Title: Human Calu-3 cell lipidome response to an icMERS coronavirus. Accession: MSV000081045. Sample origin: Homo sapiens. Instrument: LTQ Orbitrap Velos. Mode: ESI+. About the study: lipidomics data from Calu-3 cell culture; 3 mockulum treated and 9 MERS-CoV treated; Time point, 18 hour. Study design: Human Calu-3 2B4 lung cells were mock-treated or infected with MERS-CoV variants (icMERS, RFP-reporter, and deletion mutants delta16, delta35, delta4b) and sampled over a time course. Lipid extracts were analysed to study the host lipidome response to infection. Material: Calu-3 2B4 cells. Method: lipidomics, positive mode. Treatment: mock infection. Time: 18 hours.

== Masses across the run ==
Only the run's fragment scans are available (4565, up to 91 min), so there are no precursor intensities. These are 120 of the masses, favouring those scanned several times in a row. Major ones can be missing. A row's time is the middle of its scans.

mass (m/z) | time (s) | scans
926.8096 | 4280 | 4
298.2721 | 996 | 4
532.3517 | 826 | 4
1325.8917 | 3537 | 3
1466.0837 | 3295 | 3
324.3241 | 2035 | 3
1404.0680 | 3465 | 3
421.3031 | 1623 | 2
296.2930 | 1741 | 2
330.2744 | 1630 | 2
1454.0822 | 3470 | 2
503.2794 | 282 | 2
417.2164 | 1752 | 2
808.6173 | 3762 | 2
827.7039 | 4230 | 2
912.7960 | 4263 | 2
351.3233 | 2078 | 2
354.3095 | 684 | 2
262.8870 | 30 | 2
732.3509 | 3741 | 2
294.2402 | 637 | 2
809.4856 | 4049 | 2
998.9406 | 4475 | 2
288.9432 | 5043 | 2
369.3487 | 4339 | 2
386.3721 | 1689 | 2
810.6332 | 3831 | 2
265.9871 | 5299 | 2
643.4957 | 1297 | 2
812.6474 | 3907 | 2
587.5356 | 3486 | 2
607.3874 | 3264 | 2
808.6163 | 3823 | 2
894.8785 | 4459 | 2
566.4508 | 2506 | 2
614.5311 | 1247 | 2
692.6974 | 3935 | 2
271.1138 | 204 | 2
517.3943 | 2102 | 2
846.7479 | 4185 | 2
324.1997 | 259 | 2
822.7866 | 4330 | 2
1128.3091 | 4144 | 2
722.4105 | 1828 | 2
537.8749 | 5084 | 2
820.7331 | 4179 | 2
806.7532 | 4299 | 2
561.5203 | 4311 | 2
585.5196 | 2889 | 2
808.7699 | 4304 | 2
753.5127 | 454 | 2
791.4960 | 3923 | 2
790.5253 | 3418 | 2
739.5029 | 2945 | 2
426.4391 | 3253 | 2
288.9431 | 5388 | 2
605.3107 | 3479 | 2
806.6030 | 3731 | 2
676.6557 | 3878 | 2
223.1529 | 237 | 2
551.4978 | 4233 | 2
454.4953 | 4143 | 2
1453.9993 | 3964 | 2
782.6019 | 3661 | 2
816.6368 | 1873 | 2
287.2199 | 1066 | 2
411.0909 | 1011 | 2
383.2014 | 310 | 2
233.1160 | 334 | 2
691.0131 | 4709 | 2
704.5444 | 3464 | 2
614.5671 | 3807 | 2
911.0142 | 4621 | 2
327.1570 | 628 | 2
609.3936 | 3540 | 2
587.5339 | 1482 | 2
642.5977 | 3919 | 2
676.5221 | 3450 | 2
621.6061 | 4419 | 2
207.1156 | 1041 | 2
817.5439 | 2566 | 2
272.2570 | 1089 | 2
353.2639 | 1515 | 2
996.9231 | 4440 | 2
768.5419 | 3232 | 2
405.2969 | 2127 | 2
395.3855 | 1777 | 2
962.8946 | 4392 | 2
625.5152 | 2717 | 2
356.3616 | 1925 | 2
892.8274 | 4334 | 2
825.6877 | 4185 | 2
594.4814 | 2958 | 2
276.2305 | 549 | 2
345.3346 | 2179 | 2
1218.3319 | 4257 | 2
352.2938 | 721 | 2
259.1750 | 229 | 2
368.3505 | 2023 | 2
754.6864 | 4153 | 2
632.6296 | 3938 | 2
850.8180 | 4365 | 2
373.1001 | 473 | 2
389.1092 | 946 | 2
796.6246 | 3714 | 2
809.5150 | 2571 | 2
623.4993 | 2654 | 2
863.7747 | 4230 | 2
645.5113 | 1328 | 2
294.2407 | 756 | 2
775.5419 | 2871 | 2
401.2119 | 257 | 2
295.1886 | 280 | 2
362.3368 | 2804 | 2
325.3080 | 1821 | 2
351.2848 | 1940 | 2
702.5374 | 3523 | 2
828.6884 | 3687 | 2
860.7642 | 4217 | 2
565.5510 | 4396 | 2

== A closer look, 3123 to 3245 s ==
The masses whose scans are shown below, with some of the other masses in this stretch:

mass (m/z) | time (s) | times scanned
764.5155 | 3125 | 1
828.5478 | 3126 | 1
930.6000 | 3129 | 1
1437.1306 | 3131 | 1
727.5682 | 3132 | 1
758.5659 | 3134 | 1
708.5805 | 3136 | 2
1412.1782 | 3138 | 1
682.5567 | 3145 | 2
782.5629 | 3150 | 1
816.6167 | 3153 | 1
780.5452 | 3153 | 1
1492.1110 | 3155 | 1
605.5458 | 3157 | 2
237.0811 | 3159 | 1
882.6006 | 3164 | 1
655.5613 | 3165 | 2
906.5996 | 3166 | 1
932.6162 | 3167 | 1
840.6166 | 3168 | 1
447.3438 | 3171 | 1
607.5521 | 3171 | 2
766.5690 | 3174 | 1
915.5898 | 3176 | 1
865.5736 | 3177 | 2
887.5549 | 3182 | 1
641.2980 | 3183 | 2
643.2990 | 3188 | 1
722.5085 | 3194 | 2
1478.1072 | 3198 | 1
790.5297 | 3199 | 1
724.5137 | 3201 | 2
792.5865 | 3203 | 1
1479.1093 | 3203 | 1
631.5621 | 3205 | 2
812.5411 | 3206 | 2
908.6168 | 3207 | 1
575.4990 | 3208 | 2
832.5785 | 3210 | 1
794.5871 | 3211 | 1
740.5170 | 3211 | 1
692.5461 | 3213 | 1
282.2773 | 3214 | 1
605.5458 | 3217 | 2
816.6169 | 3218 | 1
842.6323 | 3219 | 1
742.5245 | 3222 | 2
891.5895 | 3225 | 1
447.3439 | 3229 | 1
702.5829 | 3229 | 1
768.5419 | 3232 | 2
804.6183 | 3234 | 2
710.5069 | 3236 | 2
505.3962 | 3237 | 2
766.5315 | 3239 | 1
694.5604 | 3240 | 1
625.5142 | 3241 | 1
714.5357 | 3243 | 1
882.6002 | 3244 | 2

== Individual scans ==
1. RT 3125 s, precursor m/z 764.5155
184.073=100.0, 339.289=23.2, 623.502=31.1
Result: Ion formula C43H75NO8P+; adduct and structure open. Class: Glycerophospholipids.

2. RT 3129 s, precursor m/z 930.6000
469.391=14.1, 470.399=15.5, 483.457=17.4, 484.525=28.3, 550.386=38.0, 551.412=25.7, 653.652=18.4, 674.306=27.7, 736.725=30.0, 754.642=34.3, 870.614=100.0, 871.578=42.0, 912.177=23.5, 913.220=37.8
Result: Tentative composition C49H89NO13P+. This scan alone may not settle the call.

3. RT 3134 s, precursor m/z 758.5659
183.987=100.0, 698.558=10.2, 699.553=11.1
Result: Ion formula C42H81NO8P+; adduct and structure open.

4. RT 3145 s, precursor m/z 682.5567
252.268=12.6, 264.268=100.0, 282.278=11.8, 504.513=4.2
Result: Probably HexCer 34:1;O2, C40H77NO8, as [M+H-H2O]+.

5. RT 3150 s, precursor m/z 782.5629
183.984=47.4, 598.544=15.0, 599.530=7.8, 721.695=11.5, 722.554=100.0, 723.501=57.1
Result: Tentative composition C44H81NO8P+. This scan alone may not settle the call.

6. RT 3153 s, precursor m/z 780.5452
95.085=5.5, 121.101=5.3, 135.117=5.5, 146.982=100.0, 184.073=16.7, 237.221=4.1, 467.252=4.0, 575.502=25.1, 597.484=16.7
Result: C42H80NNaO8P+; most likely C42H80NO8P as [M+Na]+. No structure assigned.

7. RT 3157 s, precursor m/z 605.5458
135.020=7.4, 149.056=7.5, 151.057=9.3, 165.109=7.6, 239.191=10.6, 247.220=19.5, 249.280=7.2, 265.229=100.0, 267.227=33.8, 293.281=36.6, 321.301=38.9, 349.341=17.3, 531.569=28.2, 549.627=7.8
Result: Ion formula C39H73O4+; adduct and structure open. This scan alone may not settle the call.

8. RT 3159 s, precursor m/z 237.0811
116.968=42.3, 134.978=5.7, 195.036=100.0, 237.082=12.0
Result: Likely inorganic or metal-containing ion.

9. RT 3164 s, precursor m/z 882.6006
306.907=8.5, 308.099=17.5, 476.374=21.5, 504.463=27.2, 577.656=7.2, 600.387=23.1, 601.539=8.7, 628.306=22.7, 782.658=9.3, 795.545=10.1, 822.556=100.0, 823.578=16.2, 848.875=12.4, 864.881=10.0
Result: Tentative composition C45H89NO13P+. This ion alone may not settle the call.

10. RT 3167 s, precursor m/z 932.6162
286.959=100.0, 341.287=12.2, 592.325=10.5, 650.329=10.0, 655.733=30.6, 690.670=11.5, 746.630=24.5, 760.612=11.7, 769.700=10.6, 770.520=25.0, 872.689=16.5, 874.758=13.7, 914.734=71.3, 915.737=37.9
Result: Tentative composition C49H91NO13P+. This scan alone may not settle the call.

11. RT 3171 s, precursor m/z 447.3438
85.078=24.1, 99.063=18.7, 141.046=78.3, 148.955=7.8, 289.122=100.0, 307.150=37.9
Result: Tentative composition C28H47O4+. This scan alone may not settle the call. Much of the strong signal is not assigned to this ion.

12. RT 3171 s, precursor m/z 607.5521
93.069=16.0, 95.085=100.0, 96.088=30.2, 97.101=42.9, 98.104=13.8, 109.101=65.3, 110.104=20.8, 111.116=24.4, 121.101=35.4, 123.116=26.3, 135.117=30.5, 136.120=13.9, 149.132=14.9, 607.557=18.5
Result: By mass alone: 135.117 C10H15+, 121.101 C9H13+, 109.101 C8H13+, 97.101 C7H13+, 95.085 C7H11+. Formula candidates: C41H71N2O+ 0.17. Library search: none.

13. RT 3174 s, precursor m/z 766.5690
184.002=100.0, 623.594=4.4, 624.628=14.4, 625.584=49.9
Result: Tentative composition C44H81NO7P+.

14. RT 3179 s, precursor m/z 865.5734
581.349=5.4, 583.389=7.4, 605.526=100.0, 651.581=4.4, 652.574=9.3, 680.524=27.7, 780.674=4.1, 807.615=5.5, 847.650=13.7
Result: Probably PI 36:1, C45H85O13P, as [M+H]+. This ion alone may not settle the call.

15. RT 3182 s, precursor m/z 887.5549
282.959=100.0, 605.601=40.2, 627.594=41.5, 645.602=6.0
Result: Probably PI 36:1, C45H85O13P, as [M+Na]+. This scan alone may not settle the call.

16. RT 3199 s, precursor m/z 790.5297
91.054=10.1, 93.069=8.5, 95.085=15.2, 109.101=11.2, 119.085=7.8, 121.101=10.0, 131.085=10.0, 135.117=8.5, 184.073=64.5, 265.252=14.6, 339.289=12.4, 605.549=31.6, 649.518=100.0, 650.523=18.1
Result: Ion formula C45H77NO8P+; adduct and structure open.

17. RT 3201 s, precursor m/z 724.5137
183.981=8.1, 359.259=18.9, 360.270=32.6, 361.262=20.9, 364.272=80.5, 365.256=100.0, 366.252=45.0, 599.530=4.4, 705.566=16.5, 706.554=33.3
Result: Tentative composition C41H73NO7P+. What was isolated is the M+2 isotope of that ion.

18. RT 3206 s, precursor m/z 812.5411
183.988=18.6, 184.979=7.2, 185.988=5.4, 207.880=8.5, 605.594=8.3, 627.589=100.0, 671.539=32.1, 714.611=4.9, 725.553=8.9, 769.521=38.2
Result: Ion formula C44H79NO10P+; adduct and structure open. This scan alone may not settle the call.

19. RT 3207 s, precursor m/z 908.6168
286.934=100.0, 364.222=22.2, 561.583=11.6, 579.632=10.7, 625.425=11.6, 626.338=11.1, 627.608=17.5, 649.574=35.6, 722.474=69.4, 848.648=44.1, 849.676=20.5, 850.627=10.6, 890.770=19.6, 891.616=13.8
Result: Tentative composition C47H91NO13P+. This scan alone may not settle the call.

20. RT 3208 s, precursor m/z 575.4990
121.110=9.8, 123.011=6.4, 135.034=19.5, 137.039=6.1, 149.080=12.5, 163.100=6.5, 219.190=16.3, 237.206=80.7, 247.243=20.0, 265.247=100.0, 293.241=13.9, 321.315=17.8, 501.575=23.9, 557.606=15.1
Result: Tentative composition C37H67O4+.

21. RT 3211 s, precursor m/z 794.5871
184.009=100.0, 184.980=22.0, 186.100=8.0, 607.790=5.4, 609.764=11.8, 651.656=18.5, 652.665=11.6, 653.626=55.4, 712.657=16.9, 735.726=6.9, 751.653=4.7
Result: Tentative composition C42H85NO10P+. This scan alone may not settle the call.

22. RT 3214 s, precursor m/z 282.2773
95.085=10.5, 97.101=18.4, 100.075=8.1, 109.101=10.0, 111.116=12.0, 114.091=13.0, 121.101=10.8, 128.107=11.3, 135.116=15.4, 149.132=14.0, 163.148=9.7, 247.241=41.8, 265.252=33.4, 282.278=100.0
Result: Precursor loses NH3 to 265.252, H2O + NH3 to 247.241. A weak lead: FA 18:1 amide, C18H35NO, [M+H]+.

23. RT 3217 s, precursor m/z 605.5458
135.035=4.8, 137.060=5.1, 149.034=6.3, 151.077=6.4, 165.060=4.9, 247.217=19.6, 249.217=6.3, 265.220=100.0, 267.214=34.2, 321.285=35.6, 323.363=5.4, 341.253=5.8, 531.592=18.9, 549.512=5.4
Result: Ion formula C39H73O4+; adduct and structure open. This scan alone may not settle the call.

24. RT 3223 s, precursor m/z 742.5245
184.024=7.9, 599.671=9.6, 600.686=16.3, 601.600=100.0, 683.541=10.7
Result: Ion formula C41H75NO8P+; adduct and structure open. What was isolated is the M+2 isotope of that ion.

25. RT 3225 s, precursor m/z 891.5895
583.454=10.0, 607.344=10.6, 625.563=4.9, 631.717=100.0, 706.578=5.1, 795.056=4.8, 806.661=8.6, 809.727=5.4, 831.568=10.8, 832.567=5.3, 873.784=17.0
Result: Tentative composition C47H88O13P+. This ion alone may not settle the call. Much of the strong signal is not assigned to this ion.

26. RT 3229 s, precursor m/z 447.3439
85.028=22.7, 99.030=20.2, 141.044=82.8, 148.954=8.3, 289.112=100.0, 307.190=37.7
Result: Tentative composition C28H47O4+. This scan alone may not settle the call. Much of the strong signal is not assigned to this ion.

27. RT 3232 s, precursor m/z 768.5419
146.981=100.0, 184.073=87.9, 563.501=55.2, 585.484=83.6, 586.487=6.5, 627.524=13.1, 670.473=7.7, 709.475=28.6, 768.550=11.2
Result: Precursor loses C2H8NO4P to 627.524. Tentative composition C41H80NNaO8P+.

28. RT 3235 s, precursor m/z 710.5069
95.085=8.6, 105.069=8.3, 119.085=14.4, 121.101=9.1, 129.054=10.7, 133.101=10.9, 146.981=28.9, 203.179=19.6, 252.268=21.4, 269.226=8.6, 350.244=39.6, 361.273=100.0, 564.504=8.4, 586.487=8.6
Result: Ion formula C40H73NO7P+; adduct and structure open. Class: Glycerophospholipids.

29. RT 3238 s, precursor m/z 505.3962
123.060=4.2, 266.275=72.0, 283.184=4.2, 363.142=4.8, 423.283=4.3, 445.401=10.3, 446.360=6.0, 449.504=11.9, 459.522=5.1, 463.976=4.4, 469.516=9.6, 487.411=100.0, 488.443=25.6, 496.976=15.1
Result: Tentative composition C30H53N2O4+. This scan alone may not settle the call.

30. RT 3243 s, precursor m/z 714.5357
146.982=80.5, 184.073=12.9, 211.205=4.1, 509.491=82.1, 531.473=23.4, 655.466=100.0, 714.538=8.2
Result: Precursor loses C3H9N to 655.466. Probably PC O-30:0, C38H78NO7P, as [M+Na]+.

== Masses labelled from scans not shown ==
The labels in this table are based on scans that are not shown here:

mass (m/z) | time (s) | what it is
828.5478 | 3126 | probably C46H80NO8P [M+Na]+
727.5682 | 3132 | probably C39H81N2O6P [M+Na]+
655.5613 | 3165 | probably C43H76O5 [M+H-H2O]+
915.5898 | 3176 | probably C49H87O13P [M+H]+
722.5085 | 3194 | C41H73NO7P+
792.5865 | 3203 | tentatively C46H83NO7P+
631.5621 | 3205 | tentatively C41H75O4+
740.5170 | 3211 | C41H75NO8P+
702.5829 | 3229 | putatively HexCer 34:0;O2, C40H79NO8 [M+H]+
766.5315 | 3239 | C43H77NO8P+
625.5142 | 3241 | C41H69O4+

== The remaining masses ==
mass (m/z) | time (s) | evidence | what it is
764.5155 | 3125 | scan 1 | C43H75NO8P+
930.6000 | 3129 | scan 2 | tentatively C49H89NO13P+
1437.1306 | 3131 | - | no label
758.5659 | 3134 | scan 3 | probably C42H81NO8P+
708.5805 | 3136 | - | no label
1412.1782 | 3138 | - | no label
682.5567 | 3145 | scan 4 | likely HexCer 34:1;O2, C40H77NO8 [M+H-H2O]+
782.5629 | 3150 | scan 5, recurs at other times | tentatively C44H81NO8P+ (perhaps background, or a peak's tail)
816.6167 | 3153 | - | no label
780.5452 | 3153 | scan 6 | probably C42H80NO8P [M+Na]+
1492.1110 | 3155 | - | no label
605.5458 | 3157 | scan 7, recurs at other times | probably C39H73O4+ (perhaps background, or a peak's tail)
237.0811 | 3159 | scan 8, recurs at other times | probably an inorganic or metal-containing ion (perhaps background, or a peak's tail)
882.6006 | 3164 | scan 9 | tentatively C45H89NO13P+
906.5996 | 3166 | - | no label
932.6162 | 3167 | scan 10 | tentatively C49H91NO13P+
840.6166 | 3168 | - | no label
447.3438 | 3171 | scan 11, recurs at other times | tentatively C28H47O4+ (the spectrum may be mixed) (perhaps background, or a peak's tail)
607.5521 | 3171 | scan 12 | no label
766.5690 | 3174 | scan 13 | tentatively C44H81NO7P+
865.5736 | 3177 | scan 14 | likely PI 36:1, C45H85O13P [M+H]+
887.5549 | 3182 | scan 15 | likely PI 36:1, C45H85O13P [M+Na]+
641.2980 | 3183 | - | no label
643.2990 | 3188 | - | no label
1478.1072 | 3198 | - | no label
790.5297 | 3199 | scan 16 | C45H77NO8P+
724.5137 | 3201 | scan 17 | perhaps an isotope peak of C41H73NO7P+
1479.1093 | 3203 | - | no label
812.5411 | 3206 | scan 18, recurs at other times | probably C44H79NO10P+ (perhaps background, or a peak's tail)
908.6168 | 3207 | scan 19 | tentatively C47H91NO13P+
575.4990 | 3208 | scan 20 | tentatively C37H67O4+
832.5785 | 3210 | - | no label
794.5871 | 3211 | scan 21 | tentatively C42H85NO10P+
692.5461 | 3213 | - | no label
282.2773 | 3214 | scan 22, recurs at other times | tentatively FA 18:1 amide, C18H35NO [M+H]+, usually a lab contaminant (perhaps background, or a peak's tail)
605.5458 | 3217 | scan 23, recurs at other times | probably C39H73O4+ (perhaps background, or a peak's tail)
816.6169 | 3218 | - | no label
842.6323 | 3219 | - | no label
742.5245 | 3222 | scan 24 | perhaps an isotope peak of C41H75NO8P+
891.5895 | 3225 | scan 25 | tentatively C47H88O13P+ (the spectrum may be mixed)
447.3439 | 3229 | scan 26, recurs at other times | tentatively C28H47O4+ (the spectrum may be mixed) (perhaps background, or a peak's tail)
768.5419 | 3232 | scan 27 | tentatively C41H80NNaO8P+
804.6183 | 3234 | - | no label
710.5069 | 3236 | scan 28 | C40H73NO7P+
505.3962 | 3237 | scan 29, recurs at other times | tentatively C30H53N2O4+ (perhaps background, or a peak's tail)
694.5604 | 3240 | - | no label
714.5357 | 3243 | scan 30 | likely PC O-30:0, C38H78NO7P [M+Na]+
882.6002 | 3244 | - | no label